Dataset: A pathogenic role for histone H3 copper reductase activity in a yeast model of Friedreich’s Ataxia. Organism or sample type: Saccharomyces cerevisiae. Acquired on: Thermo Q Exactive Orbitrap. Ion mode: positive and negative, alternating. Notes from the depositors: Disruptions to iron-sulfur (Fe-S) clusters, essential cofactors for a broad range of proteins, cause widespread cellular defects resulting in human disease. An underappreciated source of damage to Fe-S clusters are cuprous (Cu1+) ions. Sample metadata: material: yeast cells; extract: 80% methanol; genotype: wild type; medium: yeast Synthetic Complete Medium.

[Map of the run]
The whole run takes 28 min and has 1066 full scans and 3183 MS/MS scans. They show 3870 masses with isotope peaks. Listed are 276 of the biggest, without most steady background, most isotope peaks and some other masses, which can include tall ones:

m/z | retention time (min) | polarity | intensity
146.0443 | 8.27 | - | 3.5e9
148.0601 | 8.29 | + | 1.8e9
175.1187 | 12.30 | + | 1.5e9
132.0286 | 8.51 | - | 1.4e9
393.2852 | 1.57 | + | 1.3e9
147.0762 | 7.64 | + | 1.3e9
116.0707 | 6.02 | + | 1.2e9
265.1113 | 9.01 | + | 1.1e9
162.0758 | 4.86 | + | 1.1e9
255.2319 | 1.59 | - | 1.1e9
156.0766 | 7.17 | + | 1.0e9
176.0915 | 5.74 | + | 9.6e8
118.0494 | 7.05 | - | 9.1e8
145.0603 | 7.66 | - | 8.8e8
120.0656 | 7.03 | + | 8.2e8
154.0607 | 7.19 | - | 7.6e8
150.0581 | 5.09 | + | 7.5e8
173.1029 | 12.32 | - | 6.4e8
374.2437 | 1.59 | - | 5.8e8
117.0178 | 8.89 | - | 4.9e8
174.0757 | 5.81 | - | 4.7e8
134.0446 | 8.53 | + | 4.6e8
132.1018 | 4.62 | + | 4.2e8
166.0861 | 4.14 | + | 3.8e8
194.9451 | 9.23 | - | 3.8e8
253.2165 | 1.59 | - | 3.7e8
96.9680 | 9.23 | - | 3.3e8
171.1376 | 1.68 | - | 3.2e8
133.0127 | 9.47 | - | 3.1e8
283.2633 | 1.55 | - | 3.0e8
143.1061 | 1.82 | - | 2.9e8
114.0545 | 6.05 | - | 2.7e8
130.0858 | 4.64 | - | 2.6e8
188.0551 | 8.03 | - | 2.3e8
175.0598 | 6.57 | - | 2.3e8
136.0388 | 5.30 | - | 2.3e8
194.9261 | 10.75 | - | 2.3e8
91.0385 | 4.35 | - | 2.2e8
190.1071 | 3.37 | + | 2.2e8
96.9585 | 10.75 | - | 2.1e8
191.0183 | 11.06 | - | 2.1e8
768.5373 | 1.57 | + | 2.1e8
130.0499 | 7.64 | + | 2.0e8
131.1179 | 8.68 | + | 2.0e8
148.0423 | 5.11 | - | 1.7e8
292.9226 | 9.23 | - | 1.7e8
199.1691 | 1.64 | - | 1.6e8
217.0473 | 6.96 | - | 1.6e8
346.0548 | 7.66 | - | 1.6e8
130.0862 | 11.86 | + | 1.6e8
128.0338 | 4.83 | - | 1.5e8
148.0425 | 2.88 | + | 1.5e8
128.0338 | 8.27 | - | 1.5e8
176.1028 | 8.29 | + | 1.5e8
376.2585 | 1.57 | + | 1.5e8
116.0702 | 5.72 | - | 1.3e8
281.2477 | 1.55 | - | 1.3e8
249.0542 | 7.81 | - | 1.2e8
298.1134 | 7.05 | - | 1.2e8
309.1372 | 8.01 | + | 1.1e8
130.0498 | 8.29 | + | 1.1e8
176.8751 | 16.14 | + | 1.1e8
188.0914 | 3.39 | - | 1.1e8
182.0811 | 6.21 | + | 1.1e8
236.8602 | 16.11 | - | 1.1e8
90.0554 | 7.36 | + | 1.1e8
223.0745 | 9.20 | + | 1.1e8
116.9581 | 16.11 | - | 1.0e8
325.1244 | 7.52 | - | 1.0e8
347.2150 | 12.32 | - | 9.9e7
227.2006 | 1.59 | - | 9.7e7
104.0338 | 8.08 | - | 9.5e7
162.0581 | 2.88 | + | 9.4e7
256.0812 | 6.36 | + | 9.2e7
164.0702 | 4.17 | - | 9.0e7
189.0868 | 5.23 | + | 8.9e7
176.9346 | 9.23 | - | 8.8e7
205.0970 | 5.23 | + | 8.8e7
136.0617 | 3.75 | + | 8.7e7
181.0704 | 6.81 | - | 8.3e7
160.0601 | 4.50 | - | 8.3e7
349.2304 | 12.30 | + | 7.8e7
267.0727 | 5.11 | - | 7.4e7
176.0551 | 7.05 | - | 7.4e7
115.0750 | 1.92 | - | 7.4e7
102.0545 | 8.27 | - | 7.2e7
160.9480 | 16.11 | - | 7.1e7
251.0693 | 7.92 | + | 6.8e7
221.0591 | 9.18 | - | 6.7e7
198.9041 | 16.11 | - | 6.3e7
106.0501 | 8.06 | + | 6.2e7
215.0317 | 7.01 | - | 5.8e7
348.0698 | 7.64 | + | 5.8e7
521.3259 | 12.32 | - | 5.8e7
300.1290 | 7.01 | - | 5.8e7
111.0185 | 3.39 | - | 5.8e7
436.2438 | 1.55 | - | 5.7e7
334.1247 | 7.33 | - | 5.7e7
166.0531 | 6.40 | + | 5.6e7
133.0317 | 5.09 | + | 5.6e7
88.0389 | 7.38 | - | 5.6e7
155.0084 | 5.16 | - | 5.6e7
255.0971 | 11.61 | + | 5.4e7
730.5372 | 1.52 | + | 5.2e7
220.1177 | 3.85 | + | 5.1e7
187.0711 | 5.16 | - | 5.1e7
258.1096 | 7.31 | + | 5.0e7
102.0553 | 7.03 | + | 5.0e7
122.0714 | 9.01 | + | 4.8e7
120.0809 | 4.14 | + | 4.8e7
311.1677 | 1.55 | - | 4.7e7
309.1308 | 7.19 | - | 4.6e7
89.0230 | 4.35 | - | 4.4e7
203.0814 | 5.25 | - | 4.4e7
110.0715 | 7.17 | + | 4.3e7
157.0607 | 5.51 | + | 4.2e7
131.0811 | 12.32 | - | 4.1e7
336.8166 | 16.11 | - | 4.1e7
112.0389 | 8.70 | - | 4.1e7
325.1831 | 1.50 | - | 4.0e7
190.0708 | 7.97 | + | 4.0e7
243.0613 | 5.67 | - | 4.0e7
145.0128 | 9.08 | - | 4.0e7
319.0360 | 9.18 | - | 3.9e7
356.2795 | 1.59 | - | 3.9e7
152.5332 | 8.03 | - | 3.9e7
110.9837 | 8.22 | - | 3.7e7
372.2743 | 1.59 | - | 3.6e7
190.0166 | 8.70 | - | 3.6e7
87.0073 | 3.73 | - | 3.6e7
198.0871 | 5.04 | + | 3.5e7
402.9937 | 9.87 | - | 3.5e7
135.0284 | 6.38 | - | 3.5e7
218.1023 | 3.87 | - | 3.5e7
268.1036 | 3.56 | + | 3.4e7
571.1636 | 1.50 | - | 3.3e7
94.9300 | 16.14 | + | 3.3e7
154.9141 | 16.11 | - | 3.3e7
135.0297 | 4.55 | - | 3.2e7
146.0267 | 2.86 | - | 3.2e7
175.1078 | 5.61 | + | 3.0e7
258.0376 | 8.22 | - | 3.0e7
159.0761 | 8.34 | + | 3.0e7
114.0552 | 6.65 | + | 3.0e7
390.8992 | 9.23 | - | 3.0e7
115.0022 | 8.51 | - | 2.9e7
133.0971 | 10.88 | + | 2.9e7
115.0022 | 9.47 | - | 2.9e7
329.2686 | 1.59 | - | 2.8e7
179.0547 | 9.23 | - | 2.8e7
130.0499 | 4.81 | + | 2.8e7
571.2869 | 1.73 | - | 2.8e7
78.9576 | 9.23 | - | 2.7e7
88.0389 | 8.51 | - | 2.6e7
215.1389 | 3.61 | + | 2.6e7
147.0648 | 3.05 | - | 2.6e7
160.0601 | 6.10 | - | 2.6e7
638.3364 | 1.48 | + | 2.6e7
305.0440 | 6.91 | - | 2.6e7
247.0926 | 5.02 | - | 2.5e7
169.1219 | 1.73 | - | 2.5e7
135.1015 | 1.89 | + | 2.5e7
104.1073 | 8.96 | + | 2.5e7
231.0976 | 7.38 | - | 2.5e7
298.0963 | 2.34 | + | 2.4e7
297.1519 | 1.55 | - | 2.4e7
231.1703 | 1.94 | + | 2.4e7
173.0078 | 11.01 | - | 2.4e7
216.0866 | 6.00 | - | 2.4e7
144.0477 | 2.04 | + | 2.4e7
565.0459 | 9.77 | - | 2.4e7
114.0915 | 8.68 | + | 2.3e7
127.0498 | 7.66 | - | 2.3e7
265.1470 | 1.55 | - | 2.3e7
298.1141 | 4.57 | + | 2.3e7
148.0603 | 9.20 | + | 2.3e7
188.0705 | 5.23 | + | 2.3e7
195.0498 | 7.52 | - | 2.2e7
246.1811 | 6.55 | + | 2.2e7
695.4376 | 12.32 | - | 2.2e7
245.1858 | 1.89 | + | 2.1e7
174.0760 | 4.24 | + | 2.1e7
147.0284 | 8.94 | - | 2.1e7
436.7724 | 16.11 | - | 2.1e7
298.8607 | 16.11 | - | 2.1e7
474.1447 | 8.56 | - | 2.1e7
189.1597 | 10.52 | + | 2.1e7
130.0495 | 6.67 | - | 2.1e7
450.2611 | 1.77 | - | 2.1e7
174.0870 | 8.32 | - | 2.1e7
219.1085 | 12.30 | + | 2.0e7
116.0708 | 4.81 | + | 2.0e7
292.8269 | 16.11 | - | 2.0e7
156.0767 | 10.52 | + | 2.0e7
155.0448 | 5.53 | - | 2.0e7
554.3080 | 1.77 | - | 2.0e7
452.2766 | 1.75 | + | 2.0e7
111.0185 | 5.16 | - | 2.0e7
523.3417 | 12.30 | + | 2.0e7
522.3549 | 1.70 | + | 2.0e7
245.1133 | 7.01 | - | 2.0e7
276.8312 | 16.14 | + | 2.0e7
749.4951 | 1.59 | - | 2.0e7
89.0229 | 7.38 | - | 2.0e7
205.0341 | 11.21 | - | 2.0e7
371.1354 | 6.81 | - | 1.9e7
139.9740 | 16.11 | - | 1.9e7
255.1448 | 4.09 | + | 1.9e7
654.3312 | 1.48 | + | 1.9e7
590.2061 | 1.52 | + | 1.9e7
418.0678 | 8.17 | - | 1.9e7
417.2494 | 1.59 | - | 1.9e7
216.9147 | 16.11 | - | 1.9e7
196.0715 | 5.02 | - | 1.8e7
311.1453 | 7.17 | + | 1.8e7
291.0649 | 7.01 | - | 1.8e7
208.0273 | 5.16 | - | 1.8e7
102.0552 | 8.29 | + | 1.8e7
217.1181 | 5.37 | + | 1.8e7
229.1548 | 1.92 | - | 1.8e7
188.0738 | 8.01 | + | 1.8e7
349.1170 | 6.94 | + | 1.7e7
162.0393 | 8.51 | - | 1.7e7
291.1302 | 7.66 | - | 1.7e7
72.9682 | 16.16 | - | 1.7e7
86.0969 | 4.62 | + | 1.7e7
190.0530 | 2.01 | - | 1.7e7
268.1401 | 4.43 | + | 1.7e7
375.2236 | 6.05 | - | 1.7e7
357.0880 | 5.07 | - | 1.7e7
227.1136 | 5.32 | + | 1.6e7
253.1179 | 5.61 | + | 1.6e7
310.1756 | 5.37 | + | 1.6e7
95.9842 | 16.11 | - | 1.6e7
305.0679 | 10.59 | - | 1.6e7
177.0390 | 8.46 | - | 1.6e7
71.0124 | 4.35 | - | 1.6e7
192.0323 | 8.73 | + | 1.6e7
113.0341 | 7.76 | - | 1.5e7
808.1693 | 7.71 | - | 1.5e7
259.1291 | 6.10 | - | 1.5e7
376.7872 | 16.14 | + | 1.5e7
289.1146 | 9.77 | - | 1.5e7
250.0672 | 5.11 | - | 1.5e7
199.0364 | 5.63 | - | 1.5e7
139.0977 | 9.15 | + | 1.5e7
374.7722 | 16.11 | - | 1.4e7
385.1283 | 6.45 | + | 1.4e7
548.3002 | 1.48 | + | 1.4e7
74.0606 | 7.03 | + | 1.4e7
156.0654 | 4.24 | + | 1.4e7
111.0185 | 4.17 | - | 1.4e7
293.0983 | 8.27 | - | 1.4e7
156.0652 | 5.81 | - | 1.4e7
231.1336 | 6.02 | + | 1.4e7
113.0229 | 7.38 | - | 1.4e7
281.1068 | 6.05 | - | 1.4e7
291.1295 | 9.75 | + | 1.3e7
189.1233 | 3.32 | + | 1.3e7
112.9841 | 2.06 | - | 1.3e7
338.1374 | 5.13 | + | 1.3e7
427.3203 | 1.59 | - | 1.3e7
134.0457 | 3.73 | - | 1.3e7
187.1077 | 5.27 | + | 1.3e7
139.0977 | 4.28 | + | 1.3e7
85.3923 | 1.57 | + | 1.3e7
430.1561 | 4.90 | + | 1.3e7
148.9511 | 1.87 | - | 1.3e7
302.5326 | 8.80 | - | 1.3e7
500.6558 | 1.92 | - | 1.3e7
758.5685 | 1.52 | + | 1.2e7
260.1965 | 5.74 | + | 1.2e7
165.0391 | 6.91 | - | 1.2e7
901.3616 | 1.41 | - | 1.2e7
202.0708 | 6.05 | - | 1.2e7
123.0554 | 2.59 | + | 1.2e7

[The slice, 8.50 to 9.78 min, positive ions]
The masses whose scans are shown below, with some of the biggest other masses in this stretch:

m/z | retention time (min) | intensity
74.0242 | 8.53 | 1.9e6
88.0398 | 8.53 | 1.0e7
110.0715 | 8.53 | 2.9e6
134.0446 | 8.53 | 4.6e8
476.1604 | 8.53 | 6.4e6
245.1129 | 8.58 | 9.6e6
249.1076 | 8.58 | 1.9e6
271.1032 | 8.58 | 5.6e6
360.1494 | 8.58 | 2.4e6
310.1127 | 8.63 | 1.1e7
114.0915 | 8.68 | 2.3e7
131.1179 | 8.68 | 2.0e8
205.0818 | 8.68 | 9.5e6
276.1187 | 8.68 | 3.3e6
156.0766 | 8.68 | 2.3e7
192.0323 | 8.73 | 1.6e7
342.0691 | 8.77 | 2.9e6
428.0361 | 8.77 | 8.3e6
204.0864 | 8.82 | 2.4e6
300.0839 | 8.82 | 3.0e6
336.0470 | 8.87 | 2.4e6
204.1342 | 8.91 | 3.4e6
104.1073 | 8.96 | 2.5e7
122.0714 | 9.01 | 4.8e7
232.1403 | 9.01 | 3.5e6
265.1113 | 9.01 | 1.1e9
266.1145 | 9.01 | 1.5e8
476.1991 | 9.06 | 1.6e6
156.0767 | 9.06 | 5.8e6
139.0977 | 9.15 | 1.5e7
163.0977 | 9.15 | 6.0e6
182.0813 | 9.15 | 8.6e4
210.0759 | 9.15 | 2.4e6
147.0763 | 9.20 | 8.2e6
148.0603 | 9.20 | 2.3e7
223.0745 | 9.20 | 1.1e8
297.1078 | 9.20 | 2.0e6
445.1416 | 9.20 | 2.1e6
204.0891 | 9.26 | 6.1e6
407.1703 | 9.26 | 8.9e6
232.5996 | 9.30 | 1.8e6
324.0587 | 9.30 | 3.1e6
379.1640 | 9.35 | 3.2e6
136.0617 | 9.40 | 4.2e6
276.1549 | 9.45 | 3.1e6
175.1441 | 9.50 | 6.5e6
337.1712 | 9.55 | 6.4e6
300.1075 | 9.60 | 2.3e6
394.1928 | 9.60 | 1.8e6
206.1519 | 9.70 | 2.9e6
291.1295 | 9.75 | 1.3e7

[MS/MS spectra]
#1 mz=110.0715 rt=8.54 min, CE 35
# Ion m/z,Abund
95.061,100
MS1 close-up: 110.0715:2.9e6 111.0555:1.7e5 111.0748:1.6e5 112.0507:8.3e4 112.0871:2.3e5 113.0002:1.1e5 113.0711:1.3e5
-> Ion formula C5H8N3+; adduct and structure open. This scan alone may not settle the call.

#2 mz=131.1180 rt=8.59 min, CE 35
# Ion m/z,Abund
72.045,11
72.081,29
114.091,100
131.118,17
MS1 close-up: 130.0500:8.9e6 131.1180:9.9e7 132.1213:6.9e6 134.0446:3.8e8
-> N-acetylputrescine, CC(=O)NCCCCN; C6H14N2O, [M+H]+. No standard was run. Confidence 0.99. Likely class: Carboximidic acids and derivatives.
Chance of each structure for C6H14N2O [M+H]+: N-acetylputrescine, CC(=O)NCCCCN 0.99 | other 0.01
Peak formulas, by exact mass: 72.045: C3H6NO+ (loss of C3H9N) | 72.081: C4H10N+ (loss of C2H5NO) | 114.091: C6H12NO+ (loss of NH3) | 131.118: precursor

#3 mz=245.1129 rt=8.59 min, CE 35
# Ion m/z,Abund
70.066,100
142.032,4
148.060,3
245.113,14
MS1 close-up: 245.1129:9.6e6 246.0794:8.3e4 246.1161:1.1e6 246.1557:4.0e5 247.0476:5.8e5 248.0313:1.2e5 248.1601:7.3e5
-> Best ion formula, uncertain: C10H17N2O5+. Confidence 0.73. Likely class: Carboxylic acids and derivatives.
Chance of each structure for C10H16N2O5 [M+H]+: Prolylglutamic acid, O=C(O)CCC(NC(=O)C1CCCN1)C(=O)O 0.18 | other 0.82
Peak formulas, by exact mass: 70.066: C4H8N+ | 245.113: precursor

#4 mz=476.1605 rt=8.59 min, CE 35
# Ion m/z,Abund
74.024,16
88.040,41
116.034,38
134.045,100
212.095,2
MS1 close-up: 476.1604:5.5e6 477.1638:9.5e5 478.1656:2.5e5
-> By mass alone: 116.034 C4H6NO3+, 88.040 C3H6NO2+, 74.024 C2H4NO2+. Candidate ion formulas, none certain: C29H22N3O4+, score 0.11.

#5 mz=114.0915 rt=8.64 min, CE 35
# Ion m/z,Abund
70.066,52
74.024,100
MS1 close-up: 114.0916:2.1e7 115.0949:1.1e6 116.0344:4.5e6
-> Appears at about the same time as scan 2, and the two masses fit one molecule, C6H14N2O, as [M+H]+ there and [M+H-NH3]+ here. So this ion is probably C6H12NO+.

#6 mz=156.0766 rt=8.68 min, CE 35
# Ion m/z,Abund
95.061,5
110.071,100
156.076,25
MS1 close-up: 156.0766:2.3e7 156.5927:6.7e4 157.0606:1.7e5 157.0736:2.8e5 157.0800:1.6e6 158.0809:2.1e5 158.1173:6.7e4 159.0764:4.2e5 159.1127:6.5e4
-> [M+H]+ of C6H9N3O2; probably histidine, NC(Cc1c[nH]cn1)C(=O)O or a near isomer. Confidence 0.78. Likely class: Carboxylic acids and derivatives.
Chance of each structure for C6H9N3O2 [M+H]+: histidine, NC(Cc1c[nH]cn1)C(=O)O 0.45 | other 0.55
Peak formulas, by exact mass: 95.061: C5H7N2+ (loss of CH3NO2) | 110.071: C5H8N3+ (loss of CH2O2) | 156.076: precursor

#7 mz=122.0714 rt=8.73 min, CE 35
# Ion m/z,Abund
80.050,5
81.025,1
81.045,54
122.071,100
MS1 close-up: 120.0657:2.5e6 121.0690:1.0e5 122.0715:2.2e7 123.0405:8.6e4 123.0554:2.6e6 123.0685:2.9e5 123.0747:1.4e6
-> Ion formula C6H8N3+; adduct and structure open. Confidence 1.00.
Peak formulas, by exact mass: 80.050: C5H6N+ (loss of CH2N2) | 81.045: C4H5N2+ (loss of C2H3N) | 122.071: precursor

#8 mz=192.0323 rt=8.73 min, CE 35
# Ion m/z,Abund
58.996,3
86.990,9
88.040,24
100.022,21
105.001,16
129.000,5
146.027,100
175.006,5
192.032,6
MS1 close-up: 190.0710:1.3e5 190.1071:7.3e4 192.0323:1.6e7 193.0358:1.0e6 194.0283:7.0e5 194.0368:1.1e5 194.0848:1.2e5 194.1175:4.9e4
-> [M+H]+ of C6H9NO4S; best candidate, uncertain: 2-methyl-1,3-thiazolidine-2,4-dicarboxylic acid, CC1(C(=O)O)NC(C(=O)O)CS1. Confidence 0.50. Likely class: Carboxylic acids and derivatives.
Chance of each structure for C6H9NO4S [M+H]+: 2-methyl-1,3-thiazolidine-2,4-dicarboxylic acid, CC1(C(=O)O)NC(C(=O)O)CS1 0.50 | 2-(carboxymethyl)-1,3-thiazolidine-4-carboxylic acid, O=C(O)CC1NC(C(=O)O)CS1 0.08 | 2-methyl-1,3-thiazolidine-2,5-dicarboxylic acid, CC1(C(=O)O)NCC(C(=O)O)S1 0.05 | thiomorpholine-3,5-dicarboxylic acid, O=C(O)C1CSCC(C(=O)O)N1 0.04 | other 0.33
Peak formulas, by exact mass: 86.990: C3H3OS+ | 88.040: C3H6NO2+ | 100.022: C4H6NS+ (loss of C2H4O4) | 105.001: C3H5O2S+ (loss of C3H5NO2) | 129.000: C5H5O2S+ (loss of CH5NO2) | 146.027: C5H8NO2S+ (loss of CH2O2) | 175.006: C6H7O4S+ (loss of NH3) | 192.032: precursor

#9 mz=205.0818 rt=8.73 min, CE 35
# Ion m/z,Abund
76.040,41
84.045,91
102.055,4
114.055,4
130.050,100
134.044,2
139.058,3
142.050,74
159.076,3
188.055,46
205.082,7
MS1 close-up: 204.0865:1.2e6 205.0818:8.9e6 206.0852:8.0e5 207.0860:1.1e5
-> Glutamylglycine, C7H12N2O5, [M+H]+, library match (level 2). SMILES NC(CCC(=O)NCC(=O)O)C(=O)O. Belongs to Organic acids and derivatives > Carboxylic acids and derivatives.
Peak formulas, by exact mass: 76.040: C2H6NO2+ | 84.045: C4H6NO+ | 102.055: C4H8NO2+ | 114.055: C5H8NO2+ (loss of C2H5NO3) | 130.050: C5H8NO3+ (loss of C2H5NO2) | 142.050: C6H8NO3+ (loss of CH5NO2) | 159.076: C6H11N2O3+ (loss of CH2O2) | 188.055: C7H10NO5+ (loss of NH3) | 205.082: precursor

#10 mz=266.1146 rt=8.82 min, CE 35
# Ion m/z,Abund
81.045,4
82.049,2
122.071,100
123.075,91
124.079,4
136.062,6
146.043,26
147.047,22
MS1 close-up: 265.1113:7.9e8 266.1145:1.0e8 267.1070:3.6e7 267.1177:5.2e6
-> Likely Thiamine, Cc1ncc(C[n+]2csc(CCO)c2C)c(N)n1 (C12H17N4OS, [M]+). Confidence 0.76. Likely class: Diazines. What was isolated is the M+1 isotope of that ion.

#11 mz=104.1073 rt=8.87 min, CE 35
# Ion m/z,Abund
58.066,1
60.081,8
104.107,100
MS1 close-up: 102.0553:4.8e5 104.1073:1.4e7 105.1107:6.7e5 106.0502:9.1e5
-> Best ion formula, uncertain: C5H14NO+. Confidence 0.70.
Peak formulas, by exact mass: 58.066: C3H8N+ (loss of C2H6O) | 60.081: C3H10N+ (loss of C2H4O) | 104.107: precursor

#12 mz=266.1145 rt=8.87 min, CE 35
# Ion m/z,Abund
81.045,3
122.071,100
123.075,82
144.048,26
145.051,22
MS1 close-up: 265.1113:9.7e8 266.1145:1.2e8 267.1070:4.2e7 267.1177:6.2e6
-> Likely Thiamine, Cc1ncc(C[n+]2csc(CCO)c2C)c(N)n1 (C12H17N4OS, [M]+). Confidence 0.77. Likely class: Diazines. What was isolated is the M+1 isotope of that ion.

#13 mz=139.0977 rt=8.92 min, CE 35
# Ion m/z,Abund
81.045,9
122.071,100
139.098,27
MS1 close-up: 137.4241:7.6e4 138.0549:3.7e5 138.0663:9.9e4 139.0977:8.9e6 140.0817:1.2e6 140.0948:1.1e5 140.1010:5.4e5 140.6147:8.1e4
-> C6H11N4+; most likely C6H10N4 as [M+H]+. No structure assigned. Confidence 0.97.
Chance of each structure for C6H10N4 [M+H]+: Cc1ncc(CN)c(N)n1 0.47 | other 0.53
Peak formulas, by exact mass: 81.045: C4H5N2+ (loss of C2H6N2) | 122.071: C6H8N3+ (loss of NH3) | 139.098: precursor

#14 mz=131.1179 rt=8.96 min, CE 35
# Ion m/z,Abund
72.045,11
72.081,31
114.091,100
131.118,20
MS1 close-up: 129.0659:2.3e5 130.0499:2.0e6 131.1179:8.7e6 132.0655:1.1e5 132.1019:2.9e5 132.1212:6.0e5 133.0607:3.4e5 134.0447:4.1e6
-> N-acetylputrescine, CC(=O)NCCCCN; C6H14N2O, [M+H]+. No standard was run. Confidence 0.99. Likely class: Carboximidic acids and derivatives.
Chance of each structure for C6H14N2O [M+H]+: N-acetylputrescine, CC(=O)NCCCCN 0.99 | other 0.01
Peak formulas, by exact mass: 72.045: C3H6NO+ (loss of C3H9N) | 72.081: C4H10N+ (loss of C2H5NO) | 114.091: C6H12NO+ (loss of NH3) | 131.118: precursor

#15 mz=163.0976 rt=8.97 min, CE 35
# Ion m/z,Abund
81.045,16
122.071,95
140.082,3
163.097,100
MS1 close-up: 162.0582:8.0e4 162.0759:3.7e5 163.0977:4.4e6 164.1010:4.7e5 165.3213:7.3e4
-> Ion formula C8H11N4+; adduct and structure open. Confidence 1.00.
Peak formulas, by exact mass: 81.045: C4H5N2+ (loss of C4H6N2) | 122.071: C6H8N3+ (loss of C2H3N) | 163.097: precursor

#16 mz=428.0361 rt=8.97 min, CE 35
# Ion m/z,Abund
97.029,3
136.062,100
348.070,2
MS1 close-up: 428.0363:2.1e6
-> [M+H]+ of C10H15N5O10P2; best candidate, uncertain: Adenosine 5'-diphosphate, Nc1ncnc2c1ncn2C1OC(COP(=O)(O)OP(=O)(O)O)C(O)C1O. Confidence 0.69. Likely class: Purine nucleotides.
Chance of each structure for C10H15N5O10P2 [M+H]+: Adenosine 5'-diphosphate, Nc1ncnc2c1ncn2C1OC(COP(=O)(O)OP(=O)(O)O)C(O)C1O 0.69 | Adenosine 3',5'-diphosphate, Nc1ncnc2c1ncn2C1OC(COP(=O)(O)O)C(OP(=O)(O)O)C1O 0.05 | other 0.26

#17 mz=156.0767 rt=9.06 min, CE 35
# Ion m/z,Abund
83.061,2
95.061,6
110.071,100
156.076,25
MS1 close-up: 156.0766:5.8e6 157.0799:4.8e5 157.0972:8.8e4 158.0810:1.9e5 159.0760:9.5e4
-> [M+H]+ of C6H9N3O2; probably histidine, NC(Cc1c[nH]cn1)C(=O)O or a near isomer. Confidence 0.78. Likely class: Carboxylic acids and derivatives.
Chance of each structure for C6H9N3O2 [M+H]+: histidine, NC(Cc1c[nH]cn1)C(=O)O 0.45 | other 0.55
Peak formulas, by exact mass: 95.061: C5H7N2+ (loss of CH3NO2) | 110.071: C5H8N3+ (loss of CH2O2) | 156.076: precursor

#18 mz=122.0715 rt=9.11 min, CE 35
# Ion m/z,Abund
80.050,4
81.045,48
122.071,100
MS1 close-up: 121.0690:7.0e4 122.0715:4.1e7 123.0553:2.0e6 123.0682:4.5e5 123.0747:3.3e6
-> Ion formula C6H8N3+; adduct and structure open. Confidence 1.00.
Peak formulas, by exact mass: 80.050: C5H6N+ (loss of CH2N2) | 81.045: C4H5N2+ (loss of C2H3N) | 122.071: precursor

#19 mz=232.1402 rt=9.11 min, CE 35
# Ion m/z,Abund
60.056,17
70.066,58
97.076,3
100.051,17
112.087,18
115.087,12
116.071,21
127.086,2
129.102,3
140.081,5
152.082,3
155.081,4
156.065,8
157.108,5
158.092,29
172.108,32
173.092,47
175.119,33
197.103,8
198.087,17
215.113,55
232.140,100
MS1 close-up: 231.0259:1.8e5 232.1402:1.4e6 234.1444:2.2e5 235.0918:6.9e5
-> [M+H]+ of C8H17N5O3; a weak lead is Gly-Arg, N=C(N)NCCCC(NC(=O)CN)C(=O)O or something close to it. Confidence 0.64.
Peak formulas, by exact mass: 70.066: C4H8N+ | 97.076: C5H9N2+ | 100.051: C3H6N3O+ | 112.087: C5H10N3+ | 115.087: C5H11N2O+ | 116.071: C5H10NO2+ | 129.102: C6H13N2O+ | 140.081: C6H10N3O+ (loss of C2H8N2O2) | 152.082: C7H10N3O+ | 155.081: C7H11N2O2+ (loss of CH7N3O) | 157.108: C6H13N4O+ (loss of C2H5NO2) | 158.092: C6H12N3O2+ (loss of C2H6N2O) | 172.108: C7H14N3O2+ (loss of CH4N2O) | 173.092: C7H13N2O3+ (loss of CH5N3) | 175.119: C6H15N4O2+ (loss of C2H3NO) | 197.103: C8H13N4O2+ (loss of H2O + NH3) | 215.113: C8H15N4O3+ (loss of NH3) | 232.140: precursor

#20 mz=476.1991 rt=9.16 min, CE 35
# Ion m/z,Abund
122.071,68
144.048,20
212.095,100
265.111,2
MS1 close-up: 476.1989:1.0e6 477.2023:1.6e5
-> Candidate ion formulas, none certain: C25H29F3N3OS+, score 0.48.

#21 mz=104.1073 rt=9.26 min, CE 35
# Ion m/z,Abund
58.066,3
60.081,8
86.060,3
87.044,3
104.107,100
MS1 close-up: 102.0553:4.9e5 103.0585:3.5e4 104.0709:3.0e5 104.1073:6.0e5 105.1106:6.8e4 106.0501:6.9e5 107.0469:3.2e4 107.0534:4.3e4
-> Best ion formula, uncertain: C5H14NO+. Possibly formed in the source. Confidence 0.87.
Peak formulas, by exact mass: 58.066: C3H8N+ (loss of C2H6O) | 60.081: C3H10N+ (loss of C2H4O) | 104.107: precursor

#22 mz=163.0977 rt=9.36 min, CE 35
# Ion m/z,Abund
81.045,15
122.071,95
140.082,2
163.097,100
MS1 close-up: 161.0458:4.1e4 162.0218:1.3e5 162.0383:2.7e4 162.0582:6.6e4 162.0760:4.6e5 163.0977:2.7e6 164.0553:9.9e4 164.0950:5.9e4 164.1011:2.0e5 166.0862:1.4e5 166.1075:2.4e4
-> Ion formula C8H11N4+; adduct and structure open. Confidence 1.00.
Peak formulas, by exact mass: 81.045: C4H5N2+ (loss of C4H6N2) | 122.071: C6H8N3+ (loss of C2H3N) | 163.097: precursor

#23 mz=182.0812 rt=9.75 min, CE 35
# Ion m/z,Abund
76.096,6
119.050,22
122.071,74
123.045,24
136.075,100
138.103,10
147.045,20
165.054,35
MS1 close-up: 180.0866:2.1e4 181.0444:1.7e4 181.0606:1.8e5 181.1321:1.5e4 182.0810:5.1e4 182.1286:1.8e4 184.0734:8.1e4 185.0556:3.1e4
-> Likely Tyrosine, NC(Cc1ccc(O)cc1)C(=O)O (C9H11NO3, [M+H]+). Confidence 0.90. Likely class: Carboxylic acids and derivatives.
Chance of each structure for C9H11NO3 [M+H]+: Tyrosine, NC(Cc1ccc(O)cc1)C(=O)O 0.90 | other 0.10
Peak formulas, by exact mass: 119.050: C8H7O+ (loss of CH5NO2) | 123.045: C7H7O2+ (loss of C2H5NO) | 136.075: C8H10NO+ tyrosine immonium | 147.045: C9H7O2+ (loss of H2O + NH3) | 165.054: C9H9O3+ (loss of NH3)

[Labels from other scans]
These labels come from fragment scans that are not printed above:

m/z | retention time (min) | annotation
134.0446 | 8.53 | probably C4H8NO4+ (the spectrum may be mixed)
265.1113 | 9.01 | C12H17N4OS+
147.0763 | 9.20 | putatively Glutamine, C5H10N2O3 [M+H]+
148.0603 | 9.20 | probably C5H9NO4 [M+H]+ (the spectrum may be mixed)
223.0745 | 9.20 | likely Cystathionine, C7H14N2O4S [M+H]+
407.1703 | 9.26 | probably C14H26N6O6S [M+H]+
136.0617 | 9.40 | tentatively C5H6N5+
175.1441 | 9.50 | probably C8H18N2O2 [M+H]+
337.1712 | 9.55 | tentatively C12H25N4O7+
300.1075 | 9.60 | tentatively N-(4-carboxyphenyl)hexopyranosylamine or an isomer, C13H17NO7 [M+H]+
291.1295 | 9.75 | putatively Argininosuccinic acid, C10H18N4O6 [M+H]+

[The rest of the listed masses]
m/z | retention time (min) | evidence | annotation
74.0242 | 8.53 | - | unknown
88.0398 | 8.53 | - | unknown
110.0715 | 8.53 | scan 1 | probably C5H8N3+
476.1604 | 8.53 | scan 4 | unknown
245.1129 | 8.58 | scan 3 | tentatively C10H17N2O5+
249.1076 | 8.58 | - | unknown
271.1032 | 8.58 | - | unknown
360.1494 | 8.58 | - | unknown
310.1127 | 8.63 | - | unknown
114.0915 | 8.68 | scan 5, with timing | probably [M+H-NH3]+ of the molecule that gives 131.1179 (N-acetylputrescine)
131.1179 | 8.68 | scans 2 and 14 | N-acetylputrescine, C6H14N2O [M+H]+
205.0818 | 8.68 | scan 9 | putatively Glutamylglycine, C7H12N2O5 [M+H]+
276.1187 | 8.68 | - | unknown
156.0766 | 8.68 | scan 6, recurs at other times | likely histidine or an isomer, C6H9N3O2 [M+H]+ (perhaps background, or a peak's tail)
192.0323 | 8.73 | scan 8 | tentatively 2-methyl-1,3-thiazolidine-2,4-dicarboxylic acid, C6H9NO4S [M+H]+
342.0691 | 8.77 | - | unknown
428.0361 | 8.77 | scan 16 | tentatively Adenosine 5'-diphosphate, C10H15N5O10P2 [M+H]+
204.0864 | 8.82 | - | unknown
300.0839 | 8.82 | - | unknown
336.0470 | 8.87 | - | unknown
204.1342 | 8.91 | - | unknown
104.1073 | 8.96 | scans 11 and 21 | tentatively C5H14NO+
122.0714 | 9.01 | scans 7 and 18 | C6H8N3+
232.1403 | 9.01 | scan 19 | tentatively Gly-Arg or an isomer, C8H17N5O3 [M+H]+
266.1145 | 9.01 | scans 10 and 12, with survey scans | probably an isotope peak of 265.1113
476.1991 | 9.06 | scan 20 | unknown
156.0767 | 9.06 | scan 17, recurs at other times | likely histidine or an isomer, C6H9N3O2 [M+H]+ (perhaps background, or a peak's tail)
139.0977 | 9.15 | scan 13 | probably C6H10N4 [M+H]+
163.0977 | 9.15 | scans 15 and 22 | C8H11N4+
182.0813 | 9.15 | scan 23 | likely Tyrosine, C9H11NO3 [M+H]+
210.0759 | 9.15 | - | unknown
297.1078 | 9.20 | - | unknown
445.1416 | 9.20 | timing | probably [2M+H]+ of the molecule that gives 223.0745 (likely Cystathionine)
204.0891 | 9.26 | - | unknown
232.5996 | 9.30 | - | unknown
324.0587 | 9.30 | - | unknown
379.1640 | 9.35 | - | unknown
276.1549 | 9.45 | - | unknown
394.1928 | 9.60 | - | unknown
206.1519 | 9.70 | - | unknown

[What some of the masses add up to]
- At 8.68 min, 2 masses probably come from one molecule, N-acetylputrescine (C6H14N2O): 131.1179 [M+H]+ and 114.0915 [M+H-NH3]+.
- At 9.20 min, 2 masses probably come from one molecule, likely Cystathionine (C7H14N2O4S): 223.0745 [M+H]+ and 445.1416 [2M+H]+.